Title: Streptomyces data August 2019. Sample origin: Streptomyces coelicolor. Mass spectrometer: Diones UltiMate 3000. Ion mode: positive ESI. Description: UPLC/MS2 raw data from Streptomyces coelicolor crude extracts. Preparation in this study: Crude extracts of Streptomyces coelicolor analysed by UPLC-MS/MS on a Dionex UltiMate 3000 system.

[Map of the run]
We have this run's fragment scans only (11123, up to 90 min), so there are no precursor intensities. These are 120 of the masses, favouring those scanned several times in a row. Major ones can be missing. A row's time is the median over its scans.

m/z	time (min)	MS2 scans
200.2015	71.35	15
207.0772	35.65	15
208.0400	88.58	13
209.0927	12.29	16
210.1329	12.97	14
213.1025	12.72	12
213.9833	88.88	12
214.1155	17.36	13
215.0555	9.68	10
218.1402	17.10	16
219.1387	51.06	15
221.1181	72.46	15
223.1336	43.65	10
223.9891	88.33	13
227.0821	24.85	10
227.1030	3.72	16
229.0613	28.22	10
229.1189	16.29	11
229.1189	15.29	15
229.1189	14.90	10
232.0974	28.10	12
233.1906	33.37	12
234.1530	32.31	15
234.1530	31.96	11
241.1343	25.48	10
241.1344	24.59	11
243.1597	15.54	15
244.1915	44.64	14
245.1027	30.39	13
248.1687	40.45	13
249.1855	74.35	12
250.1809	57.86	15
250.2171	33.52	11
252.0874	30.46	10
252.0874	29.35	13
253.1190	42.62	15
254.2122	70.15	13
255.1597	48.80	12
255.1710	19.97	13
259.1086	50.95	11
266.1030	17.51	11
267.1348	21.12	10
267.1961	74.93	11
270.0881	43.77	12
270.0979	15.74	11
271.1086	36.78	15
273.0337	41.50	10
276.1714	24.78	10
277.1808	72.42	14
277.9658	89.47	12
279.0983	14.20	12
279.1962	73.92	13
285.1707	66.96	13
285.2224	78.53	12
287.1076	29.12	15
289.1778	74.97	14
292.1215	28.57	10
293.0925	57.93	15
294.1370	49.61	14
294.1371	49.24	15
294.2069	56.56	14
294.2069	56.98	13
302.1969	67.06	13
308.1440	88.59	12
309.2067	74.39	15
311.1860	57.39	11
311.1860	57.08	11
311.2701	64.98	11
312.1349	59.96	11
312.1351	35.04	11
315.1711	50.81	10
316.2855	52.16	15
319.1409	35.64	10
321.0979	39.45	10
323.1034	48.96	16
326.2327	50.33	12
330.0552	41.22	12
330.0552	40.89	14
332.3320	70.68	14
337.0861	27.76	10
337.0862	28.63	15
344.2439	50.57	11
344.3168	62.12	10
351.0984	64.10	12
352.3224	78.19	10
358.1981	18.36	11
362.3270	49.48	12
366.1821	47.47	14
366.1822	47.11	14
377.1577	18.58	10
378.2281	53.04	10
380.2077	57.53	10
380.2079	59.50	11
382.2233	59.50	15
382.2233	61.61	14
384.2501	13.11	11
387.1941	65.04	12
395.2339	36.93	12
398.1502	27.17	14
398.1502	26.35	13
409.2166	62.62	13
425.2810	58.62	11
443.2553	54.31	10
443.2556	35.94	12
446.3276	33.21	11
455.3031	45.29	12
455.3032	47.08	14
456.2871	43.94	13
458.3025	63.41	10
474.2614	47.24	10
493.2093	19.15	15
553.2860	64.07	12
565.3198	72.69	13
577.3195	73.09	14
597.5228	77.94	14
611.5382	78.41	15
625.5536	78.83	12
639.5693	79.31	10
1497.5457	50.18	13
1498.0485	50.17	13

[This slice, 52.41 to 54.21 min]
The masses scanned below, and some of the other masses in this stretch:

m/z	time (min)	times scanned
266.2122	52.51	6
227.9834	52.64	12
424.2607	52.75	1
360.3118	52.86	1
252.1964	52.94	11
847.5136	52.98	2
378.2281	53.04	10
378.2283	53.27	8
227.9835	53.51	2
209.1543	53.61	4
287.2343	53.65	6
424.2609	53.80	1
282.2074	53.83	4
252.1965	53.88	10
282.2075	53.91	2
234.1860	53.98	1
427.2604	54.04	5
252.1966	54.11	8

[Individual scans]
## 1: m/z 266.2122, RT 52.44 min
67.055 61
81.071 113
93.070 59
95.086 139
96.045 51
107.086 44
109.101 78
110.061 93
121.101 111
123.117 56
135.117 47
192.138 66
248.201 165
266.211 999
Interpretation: Ion formula C16H28NO2+; adduct and structure open. (p = 1.00).
Peak assignments: m/z 266.211 C16H28NO2+ (precursor); m/z 248.201 C16H26NO+; m/z 192.138 C12H18NO+; m/z 135.117 C10H15+; m/z 123.117 C9H15+; m/z 121.101 C9H13+; m/z 110.061 C6H8NO+; m/z 109.101 C8H13+; m/z 107.086 C8H11+; m/z 96.045 C5H6NO+; m/z 95.086 C7H11+; m/z 93.070 C7H9+; m/z 81.071 C6H9+; m/z 67.055 C5H7+

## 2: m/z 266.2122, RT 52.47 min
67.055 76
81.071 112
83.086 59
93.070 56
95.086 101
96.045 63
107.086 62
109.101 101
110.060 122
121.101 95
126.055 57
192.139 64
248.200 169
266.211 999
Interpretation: Ion formula C16H28NO2+; adduct and structure open. (p = 1.00).
Peak assignments: m/z 266.211 C16H28NO2+ (precursor); m/z 248.200 C16H26NO+; m/z 192.139 C12H18NO+; m/z 126.055 C6H8NO2+; m/z 121.101 C9H13+; m/z 110.060 C6H8NO+; m/z 109.101 C8H13+; m/z 107.086 C8H11+; m/z 96.045 C5H6NO+; m/z 95.086 C7H11+; m/z 93.070 C7H9+; m/z 83.086 C6H11+; m/z 81.071 C6H9+; m/z 67.055 C5H7+

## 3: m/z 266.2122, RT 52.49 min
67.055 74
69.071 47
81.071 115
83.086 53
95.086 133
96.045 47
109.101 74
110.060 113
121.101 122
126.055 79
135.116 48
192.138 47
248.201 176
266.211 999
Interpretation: Ion formula C16H28NO2+; adduct and structure open. (p = 1.00).
Peak assignments: m/z 266.211 C16H28NO2+ (precursor); m/z 248.201 C16H26NO+; m/z 192.138 C12H18NO+; m/z 135.116 C10H15+; m/z 126.055 C6H8NO2+; m/z 121.101 C9H13+; m/z 110.060 C6H8NO+; m/z 109.101 C8H13+; m/z 96.045 C5H6NO+; m/z 95.086 C7H11+; m/z 83.086 C6H11+; m/z 81.071 C6H9+; m/z 69.071 C5H9+; m/z 67.055 C5H7+

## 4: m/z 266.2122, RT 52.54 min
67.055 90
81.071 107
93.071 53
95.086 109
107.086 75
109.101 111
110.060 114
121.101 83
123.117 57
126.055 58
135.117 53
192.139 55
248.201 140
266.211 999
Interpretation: Ion formula C16H28NO2+; adduct and structure open. (p = 1.00).
Peak assignments: m/z 266.211 C16H28NO2+ (precursor); m/z 248.201 C16H26NO+; m/z 192.139 C12H18NO+; m/z 135.117 C10H15+; m/z 126.055 C6H8NO2+; m/z 123.117 C9H15+; m/z 121.101 C9H13+; m/z 110.060 C6H8NO+; m/z 109.101 C8H13+; m/z 107.086 C8H11+; m/z 95.086 C7H11+; m/z 93.071 C7H9+; m/z 81.071 C6H9+; m/z 67.055 C5H7+

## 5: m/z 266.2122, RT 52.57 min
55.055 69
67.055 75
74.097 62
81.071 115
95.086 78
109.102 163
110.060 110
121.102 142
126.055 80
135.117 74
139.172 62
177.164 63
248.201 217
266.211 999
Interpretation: Ion formula C16H28NO2+; adduct and structure open. (p = 0.96).
Peak assignments: m/z 266.211 C16H28NO2+ (precursor); m/z 248.201 C16H26NO+; m/z 177.164 C13H21+; m/z 135.117 C10H15+; m/z 126.055 C6H8NO2+; m/z 121.102 C9H13+; m/z 110.060 C6H8NO+; m/z 109.102 C8H13+; m/z 95.086 C7H11+; m/z 81.071 C6H9+; m/z 74.097 C4H12N+; m/z 67.055 C5H7+; m/z 55.055 C4H7+

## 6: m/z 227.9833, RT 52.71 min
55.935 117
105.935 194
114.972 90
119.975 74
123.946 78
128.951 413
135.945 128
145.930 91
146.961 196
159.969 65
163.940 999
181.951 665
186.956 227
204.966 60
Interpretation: Likely inorganic or metal-containing ion. (p = 0.80)

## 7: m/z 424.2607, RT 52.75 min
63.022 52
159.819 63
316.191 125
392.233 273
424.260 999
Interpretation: Likely formula C25H33N3O3 ([M+H]+, ion C25H34N3O3+). (p = 0.83).
Peak assignments: m/z 424.260 C25H34N3O3+ (precursor); m/z 392.233 C24H30N3O2+; m/z 316.191 C19H26NO3+; m/z 63.022 C5H3+

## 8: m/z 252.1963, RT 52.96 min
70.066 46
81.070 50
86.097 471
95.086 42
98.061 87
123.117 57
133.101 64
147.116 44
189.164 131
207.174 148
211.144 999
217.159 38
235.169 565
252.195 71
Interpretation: Ion formula C15H26NO2+; adduct and structure open. (p = 1.00).
Peak assignments: m/z 252.195 C15H26NO2+ (precursor); m/z 235.169 C15H23O2+; m/z 207.174 C14H23O+; m/z 189.164 C14H21+; m/z 133.101 C10H13+; m/z 123.117 C9H15+; m/z 98.061 C5H8NO+; m/z 95.086 C7H11+; m/z 86.097 C5H12N+; m/z 81.070 C6H9+; m/z 70.066 C4H8N+

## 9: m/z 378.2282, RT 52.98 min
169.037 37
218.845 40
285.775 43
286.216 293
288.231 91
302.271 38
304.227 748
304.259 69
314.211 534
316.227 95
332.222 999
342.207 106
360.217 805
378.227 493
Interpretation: Likely formula C21H31NO5 ([M+H]+, ion C21H32NO5+). (p = 0.89).
Peak assignments: m/z 378.227 C21H32NO5+ (precursor); m/z 360.217 C21H30NO4+; m/z 342.207 C21H28NO3+; m/z 332.222 C20H30NO3+; m/z 316.227 C20H30NO2+; m/z 314.211 C20H28NO2+; m/z 304.227 C19H30NO2+

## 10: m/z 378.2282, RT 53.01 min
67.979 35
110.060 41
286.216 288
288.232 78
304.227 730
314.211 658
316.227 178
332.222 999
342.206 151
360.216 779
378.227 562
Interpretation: Likely formula C21H31NO5 ([M+H]+, ion C21H32NO5+). (p = 0.89).
Peak assignments: m/z 378.227 C21H32NO5+ (precursor); m/z 360.216 C21H30NO4+; m/z 342.206 C21H28NO3+; m/z 332.222 C20H30NO3+; m/z 316.227 C20H30NO2+; m/z 314.211 C20H28NO2+; m/z 304.227 C19H30NO2+; m/z 288.232 C19H30NO+; m/z 286.216 C19H28NO+; m/z 110.060 C6H8NO+

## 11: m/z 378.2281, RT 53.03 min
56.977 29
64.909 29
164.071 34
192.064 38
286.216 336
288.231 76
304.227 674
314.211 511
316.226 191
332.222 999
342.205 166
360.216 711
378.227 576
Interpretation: Likely formula C21H31NO5 ([M+H]+, ion C21H32NO5+). (p = 0.89).
Peak assignments: m/z 378.227 C21H32NO5+ (precursor); m/z 360.216 C21H30NO4+; m/z 332.222 C20H30NO3+; m/z 314.211 C20H28NO2+; m/z 304.227 C19H30NO2+; m/z 286.216 C19H28NO+

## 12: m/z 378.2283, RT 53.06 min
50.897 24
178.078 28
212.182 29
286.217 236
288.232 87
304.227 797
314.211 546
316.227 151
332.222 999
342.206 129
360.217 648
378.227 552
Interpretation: Likely formula C21H31NO5 ([M+H]+, ion C21H32NO5+). (p = 0.89).
Peak assignments: m/z 378.227 C21H32NO5+ (precursor); m/z 360.217 C21H30NO4+; m/z 342.206 C21H28NO3+; m/z 332.222 C20H30NO3+; m/z 316.227 C20H30NO2+; m/z 314.211 C20H28NO2+; m/z 304.227 C19H30NO2+; m/z 288.232 C19H30NO+; m/z 286.217 C19H28NO+

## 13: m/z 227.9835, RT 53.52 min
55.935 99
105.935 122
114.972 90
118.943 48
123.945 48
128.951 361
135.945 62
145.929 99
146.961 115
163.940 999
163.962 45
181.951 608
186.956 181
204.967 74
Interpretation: Likely inorganic or metal-containing ion. (p = 0.80)

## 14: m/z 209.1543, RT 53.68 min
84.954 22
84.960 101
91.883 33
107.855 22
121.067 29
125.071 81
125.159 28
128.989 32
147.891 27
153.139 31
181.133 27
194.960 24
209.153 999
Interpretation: Ion formula C13H21O2+; adduct and structure open. May be an in-source fragment.

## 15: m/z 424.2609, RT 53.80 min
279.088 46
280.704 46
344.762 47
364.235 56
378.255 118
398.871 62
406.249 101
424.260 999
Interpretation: Likely formula C25H33N3O3 ([M+H]+, ion C25H34N3O3+).

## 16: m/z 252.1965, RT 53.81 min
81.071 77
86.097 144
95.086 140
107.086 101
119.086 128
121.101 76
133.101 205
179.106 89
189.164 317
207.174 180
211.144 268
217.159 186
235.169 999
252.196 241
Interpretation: Ion formula C15H26NO2+; adduct and structure open. (p = 1.00).
Peak assignments: m/z 252.196 C15H26NO2+ (precursor); m/z 235.169 C15H23O2+; m/z 217.159 C15H21O+; m/z 207.174 C14H23O+; m/z 189.164 C14H21+; m/z 179.106 C11H15O2+; m/z 133.101 C10H13+; m/z 121.101 C9H13+; m/z 119.086 C9H11+; m/z 107.086 C8H11+; m/z 95.086 C7H11+; m/z 81.071 C6H9+

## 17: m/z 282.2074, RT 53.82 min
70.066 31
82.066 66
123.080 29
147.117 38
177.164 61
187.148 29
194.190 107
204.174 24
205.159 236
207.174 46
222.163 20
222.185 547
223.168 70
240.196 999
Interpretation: Ion formula probably C16H28NO3+. (p = 0.88).
Peak assignments: m/z 240.196 C14H26NO2+; m/z 222.185 C14H24NO+; m/z 207.174 C14H23O+; m/z 205.159 C14H21O+; m/z 194.190 C13H24N+; m/z 177.164 C13H21+; m/z 82.066 C5H8N+

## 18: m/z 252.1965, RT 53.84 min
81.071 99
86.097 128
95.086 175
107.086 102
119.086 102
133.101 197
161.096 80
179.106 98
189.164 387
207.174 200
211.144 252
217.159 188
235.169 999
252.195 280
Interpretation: Ion formula C15H26NO2+; adduct and structure open. (p = 1.00).
Peak assignments: m/z 252.195 C15H26NO2+ (precursor); m/z 235.169 C15H23O2+; m/z 217.159 C15H21O+; m/z 207.174 C14H23O+; m/z 189.164 C14H21+; m/z 179.106 C11H15O2+; m/z 133.101 C10H13+; m/z 119.086 C9H11+; m/z 107.086 C8H11+; m/z 95.086 C7H11+; m/z 81.071 C6H9+

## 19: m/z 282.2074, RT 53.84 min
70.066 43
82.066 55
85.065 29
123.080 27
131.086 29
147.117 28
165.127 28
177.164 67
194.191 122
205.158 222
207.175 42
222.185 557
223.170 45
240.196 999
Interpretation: Ion formula probably C16H28NO3+. (p = 0.88).
Peak assignments: m/z 240.196 C14H26NO2+; m/z 223.170 C14H23O2+; m/z 222.185 C14H24NO+; m/z 207.175 C14H23O+; m/z 205.158 C14H21O+; m/z 194.191 C13H24N+; m/z 177.164 C13H21+; m/z 82.066 C5H8N+; m/z 70.066 C4H8N+

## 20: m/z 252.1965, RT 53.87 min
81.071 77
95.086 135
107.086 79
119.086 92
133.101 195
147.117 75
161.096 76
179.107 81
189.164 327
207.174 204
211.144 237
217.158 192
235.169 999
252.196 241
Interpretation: Ion formula C15H26NO2+; adduct and structure open. (p = 1.00).
Peak assignments: m/z 252.196 C15H26NO2+ (precursor); m/z 235.169 C15H23O2+; m/z 217.158 C15H21O+; m/z 207.174 C14H23O+; m/z 189.164 C14H21+; m/z 179.107 C11H15O2+; m/z 147.117 C11H15+; m/z 133.101 C10H13+; m/z 119.086 C9H11+; m/z 107.086 C8H11+; m/z 95.086 C7H11+; m/z 81.071 C6H9+

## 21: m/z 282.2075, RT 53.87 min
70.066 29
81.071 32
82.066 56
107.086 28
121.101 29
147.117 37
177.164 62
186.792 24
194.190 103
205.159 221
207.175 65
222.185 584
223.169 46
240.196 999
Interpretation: Ion formula probably C16H28NO3+. (p = 0.88).
Peak assignments: m/z 240.196 C14H26NO2+; m/z 223.169 C14H23O2+; m/z 222.185 C14H24NO+; m/z 207.175 C14H23O+; m/z 205.159 C14H21O+; m/z 194.190 C13H24N+; m/z 177.164 C13H21+; m/z 82.066 C5H8N+

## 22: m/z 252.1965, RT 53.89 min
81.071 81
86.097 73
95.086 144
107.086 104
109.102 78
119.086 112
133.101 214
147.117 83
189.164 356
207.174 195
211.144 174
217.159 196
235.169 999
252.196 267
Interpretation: Ion formula C15H26NO2+; adduct and structure open. (p = 1.00).
Peak assignments: m/z 252.196 C15H26NO2+ (precursor); m/z 235.169 C15H23O2+; m/z 217.159 C15H21O+; m/z 207.174 C14H23O+; m/z 189.164 C14H21+; m/z 147.117 C11H15+; m/z 133.101 C10H13+; m/z 119.086 C9H11+; m/z 109.102 C8H13+; m/z 107.086 C8H11+; m/z 95.086 C7H11+; m/z 81.071 C6H9+

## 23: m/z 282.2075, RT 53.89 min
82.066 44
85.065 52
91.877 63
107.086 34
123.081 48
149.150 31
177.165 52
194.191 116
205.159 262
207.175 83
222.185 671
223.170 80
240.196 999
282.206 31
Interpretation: Ion formula probably C16H28NO3+. (p = 0.88).
Peak assignments: m/z 282.206 C16H28NO3+ (precursor); m/z 240.196 C14H26NO2+; m/z 223.170 C14H23O2+; m/z 222.185 C14H24NO+; m/z 207.175 C14H23O+; m/z 205.159 C14H21O+; m/z 194.191 C13H24N+; m/z 177.165 C13H21+; m/z 123.081 C8H11O+; m/z 85.065 C5H9O+; m/z 82.066 C5H8N+

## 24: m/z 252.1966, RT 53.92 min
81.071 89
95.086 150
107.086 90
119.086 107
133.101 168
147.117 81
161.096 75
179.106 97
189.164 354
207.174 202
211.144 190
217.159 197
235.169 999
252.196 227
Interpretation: Ion formula C15H26NO2+; adduct and structure open. (p = 1.00).
Peak assignments: m/z 252.196 C15H26NO2+ (precursor); m/z 235.169 C15H23O2+; m/z 217.159 C15H21O+; m/z 207.174 C14H23O+; m/z 189.164 C14H21+; m/z 179.106 C11H15O2+; m/z 147.117 C11H15+; m/z 133.101 C10H13+; m/z 119.086 C9H11+; m/z 107.086 C8H11+; m/z 95.086 C7H11+; m/z 81.071 C6H9+

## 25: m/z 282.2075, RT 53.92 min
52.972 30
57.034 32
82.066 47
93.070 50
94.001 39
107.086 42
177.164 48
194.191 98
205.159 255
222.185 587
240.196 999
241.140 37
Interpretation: Ion formula probably C16H28NO3+. (p = 0.88).
Peak assignments: m/z 240.196 C14H26NO2+; m/z 222.185 C14H24NO+; m/z 205.159 C14H21O+; m/z 194.191 C13H24N+; m/z 177.164 C13H21+; m/z 107.086 C8H11+; m/z 93.070 C7H9+; m/z 82.066 C5H8N+

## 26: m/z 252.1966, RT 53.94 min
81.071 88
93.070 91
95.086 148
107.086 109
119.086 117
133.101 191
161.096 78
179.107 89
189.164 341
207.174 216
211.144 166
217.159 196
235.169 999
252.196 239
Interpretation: Ion formula C15H26NO2+; adduct and structure open. (p = 1.00).
Peak assignments: m/z 252.196 C15H26NO2+ (precursor); m/z 235.169 C15H23O2+; m/z 217.159 C15H21O+; m/z 207.174 C14H23O+; m/z 189.164 C14H21+; m/z 179.107 C11H15O2+; m/z 133.101 C10H13+; m/z 119.086 C9H11+; m/z 107.086 C8H11+; m/z 95.086 C7H11+; m/z 93.070 C7H9+; m/z 81.071 C6H9+

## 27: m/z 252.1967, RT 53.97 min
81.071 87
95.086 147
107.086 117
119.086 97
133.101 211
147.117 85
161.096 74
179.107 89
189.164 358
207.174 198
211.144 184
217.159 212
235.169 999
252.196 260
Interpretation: Ion formula C15H26NO2+; adduct and structure open. (p = 1.00).
Peak assignments: m/z 252.196 C15H26NO2+ (precursor); m/z 235.169 C15H23O2+; m/z 217.159 C15H21O+; m/z 207.174 C14H23O+; m/z 189.164 C14H21+; m/z 179.107 C11H15O2+; m/z 147.117 C11H15+; m/z 133.101 C10H13+; m/z 119.086 C9H11+; m/z 107.086 C8H11+; m/z 95.086 C7H11+; m/z 81.071 C6H9+

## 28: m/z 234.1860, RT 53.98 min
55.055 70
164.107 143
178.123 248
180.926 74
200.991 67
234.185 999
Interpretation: Likely formula C15H23NO ([M+H]+, ion C15H24NO+). (p = 0.85).
Peak assignments: m/z 234.185 C15H24NO+ (precursor); m/z 178.123 C11H16NO+; m/z 164.107 C10H14NO+; m/z 55.055 C4H7+
Possible structures for C15H23NO [M+H]+ (probability): N-[3-(2,2-dimethylpropyl)-2,4-dimethylphenyl]acetamide, CC(=O)Nc1ccc(C)c(CC(C)(C)C)c1C (26%); 3-methoxy-5,5,8,8-tetramethyl-6,7-dihydronaphthalen-2-amine, COc1cc2c(cc1N)C(C)(C)CCC2(C)C (5%); N-ethyl-2,2,4,6,7-pentamethyl-3H-1-benzofuran-5-amine, CCNc1c(C)c(C)c2c(c1C)CC(C)(C)O2 (3%); none of these (66%)

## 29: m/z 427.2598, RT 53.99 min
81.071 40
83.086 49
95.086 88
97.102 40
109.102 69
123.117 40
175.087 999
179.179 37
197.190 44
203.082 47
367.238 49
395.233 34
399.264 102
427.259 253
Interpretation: Ion formula probably C25H35N2O4+. A better scan would help confirm this. (p = 0.71).
Peak assignments: m/z 427.259 C25H35N2O4+ (precursor); m/z 399.264 C24H35N2O3+; m/z 367.238 C23H31N2O2+; m/z 203.082 C11H11N2O2+; m/z 197.190 C13H25O+; m/z 175.087 C10H11N2O+; m/z 123.117 C9H15+; m/z 109.102 C8H13+; m/z 95.086 C7H11+; m/z 83.086 C6H11+
Possible structures for C25H34N2O4 [M+H]+ (probability): CCCCCCCCCCCC1=C(O)C(=O)C=C(Nc2ccc(NC(C)=O)cc2)C1=O (26%); none of these (74%)

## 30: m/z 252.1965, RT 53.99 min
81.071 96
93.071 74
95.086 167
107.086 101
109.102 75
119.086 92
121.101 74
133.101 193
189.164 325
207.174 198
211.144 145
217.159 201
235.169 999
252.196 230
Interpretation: Ion formula C15H26NO2+; adduct and structure open. (p = 1.00).
Peak assignments: m/z 252.196 C15H26NO2+ (precursor); m/z 235.169 C15H23O2+; m/z 217.159 C15H21O+; m/z 207.174 C14H23O+; m/z 189.164 C14H21+; m/z 133.101 C10H13+; m/z 121.101 C9H13+; m/z 119.086 C9H11+; m/z 109.102 C8H13+; m/z 107.086 C8H11+; m/z 95.086 C7H11+; m/z 93.071 C7H9+; m/z 81.071 C6H9+

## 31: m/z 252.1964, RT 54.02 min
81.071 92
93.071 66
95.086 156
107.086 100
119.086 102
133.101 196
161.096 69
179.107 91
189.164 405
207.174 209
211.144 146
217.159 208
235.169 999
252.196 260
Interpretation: Ion formula C15H26NO2+; adduct and structure open. (p = 1.00).
Peak assignments: m/z 252.196 C15H26NO2+ (precursor); m/z 235.169 C15H23O2+; m/z 217.159 C15H21O+; m/z 207.174 C14H23O+; m/z 189.164 C14H21+; m/z 179.107 C11H15O2+; m/z 133.101 C10H13+; m/z 119.086 C9H11+; m/z 107.086 C8H11+; m/z 95.086 C7H11+; m/z 93.071 C7H9+; m/z 81.071 C6H9+

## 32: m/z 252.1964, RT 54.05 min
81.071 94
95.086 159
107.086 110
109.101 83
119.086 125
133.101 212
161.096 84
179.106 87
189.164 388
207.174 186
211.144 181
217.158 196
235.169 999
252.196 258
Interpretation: Ion formula C15H26NO2+; adduct and structure open. (p = 1.00).
Peak assignments: m/z 252.196 C15H26NO2+ (precursor); m/z 235.169 C15H23O2+; m/z 217.158 C15H21O+; m/z 207.174 C14H23O+; m/z 189.164 C14H21+; m/z 179.106 C11H15O2+; m/z 133.101 C10H13+; m/z 119.086 C9H11+; m/z 109.101 C8H13+; m/z 107.086 C8H11+; m/z 95.086 C7H11+; m/z 81.071 C6H9+

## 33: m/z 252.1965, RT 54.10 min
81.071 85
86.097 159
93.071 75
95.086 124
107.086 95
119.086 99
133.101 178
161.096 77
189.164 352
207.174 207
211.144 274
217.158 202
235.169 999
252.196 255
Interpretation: Ion formula C15H26NO2+; adduct and structure open. (p = 1.00).
Peak assignments: m/z 252.196 C15H26NO2+ (precursor); m/z 235.169 C15H23O2+; m/z 217.158 C15H21O+; m/z 207.174 C14H23O+; m/z 189.164 C14H21+; m/z 133.101 C10H13+; m/z 119.086 C9H11+; m/z 107.086 C8H11+; m/z 95.086 C7H11+; m/z 93.071 C7H9+; m/z 81.071 C6H9+

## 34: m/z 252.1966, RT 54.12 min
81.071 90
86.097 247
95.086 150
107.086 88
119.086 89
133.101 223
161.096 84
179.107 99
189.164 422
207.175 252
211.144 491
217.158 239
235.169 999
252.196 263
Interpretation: Ion formula C15H26NO2+; adduct and structure open. (p = 1.00).
Peak assignments: m/z 252.196 C15H26NO2+ (precursor); m/z 235.169 C15H23O2+; m/z 217.158 C15H21O+; m/z 207.175 C14H23O+; m/z 189.164 C14H21+; m/z 179.107 C11H15O2+; m/z 133.101 C10H13+; m/z 119.086 C9H11+; m/z 107.086 C8H11+; m/z 95.086 C7H11+; m/z 81.071 C6H9+

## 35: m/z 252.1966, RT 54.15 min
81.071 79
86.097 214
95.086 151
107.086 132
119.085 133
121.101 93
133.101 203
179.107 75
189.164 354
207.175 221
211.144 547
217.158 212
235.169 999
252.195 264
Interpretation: Ion formula C15H26NO2+; adduct and structure open. (p = 1.00).
Peak assignments: m/z 252.195 C15H26NO2+ (precursor); m/z 235.169 C15H23O2+; m/z 217.158 C15H21O+; m/z 207.175 C14H23O+; m/z 189.164 C14H21+; m/z 179.107 C11H15O2+; m/z 133.101 C10H13+; m/z 121.101 C9H13+; m/z 119.085 C9H11+; m/z 107.086 C8H11+; m/z 95.086 C7H11+; m/z 81.071 C6H9+

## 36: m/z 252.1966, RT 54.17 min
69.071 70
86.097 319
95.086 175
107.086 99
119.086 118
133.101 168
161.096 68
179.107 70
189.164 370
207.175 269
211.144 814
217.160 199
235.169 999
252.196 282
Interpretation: Ion formula C15H26NO2+; adduct and structure open. (p = 1.00).
Peak assignments: m/z 252.196 C15H26NO2+ (precursor); m/z 235.169 C15H23O2+; m/z 217.160 C15H21O+; m/z 207.175 C14H23O+; m/z 189.164 C14H21+; m/z 179.107 C11H15O2+; m/z 133.101 C10H13+; m/z 119.086 C9H11+; m/z 107.086 C8H11+; m/z 95.086 C7H11+; m/z 69.071 C5H9+

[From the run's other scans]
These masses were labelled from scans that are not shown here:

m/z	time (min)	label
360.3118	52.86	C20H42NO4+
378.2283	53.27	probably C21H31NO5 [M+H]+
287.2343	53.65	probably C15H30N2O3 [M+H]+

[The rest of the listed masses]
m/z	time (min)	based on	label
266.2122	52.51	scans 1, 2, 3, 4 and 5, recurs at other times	C16H28NO2+ (perhaps background, or a peak's tail)
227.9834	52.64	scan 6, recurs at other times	probably an inorganic or metal-containing ion (perhaps background, or a peak's tail)
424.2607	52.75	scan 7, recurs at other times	probably C25H33N3O3 [M+H]+ (perhaps background, or a peak's tail)
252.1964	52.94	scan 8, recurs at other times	C15H26NO2+ (perhaps background, or a peak's tail)
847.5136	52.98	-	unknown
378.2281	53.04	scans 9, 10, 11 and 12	probably C21H31NO5 [M+H]+
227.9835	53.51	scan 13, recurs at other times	probably an inorganic or metal-containing ion (perhaps background, or a peak's tail)
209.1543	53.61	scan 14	probably C13H21O2+
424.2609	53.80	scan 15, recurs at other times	probably C25H33N3O3 [M+H]+ (perhaps background, or a peak's tail)
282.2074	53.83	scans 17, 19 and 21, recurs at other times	tentatively C16H28NO3+ (perhaps background, or a peak's tail)
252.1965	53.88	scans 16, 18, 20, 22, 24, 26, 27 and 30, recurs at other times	C15H26NO2+ (perhaps background, or a peak's tail)
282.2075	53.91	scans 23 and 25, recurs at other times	tentatively C16H28NO3+ (perhaps background, or a peak's tail)
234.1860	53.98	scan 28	probably C15H23NO [M+H]+
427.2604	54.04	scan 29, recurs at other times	tentatively C25H35N2O4+ (perhaps background, or a peak's tail)
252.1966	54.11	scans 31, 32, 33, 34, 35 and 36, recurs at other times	C15H26NO2+ (perhaps background, or a peak's tail)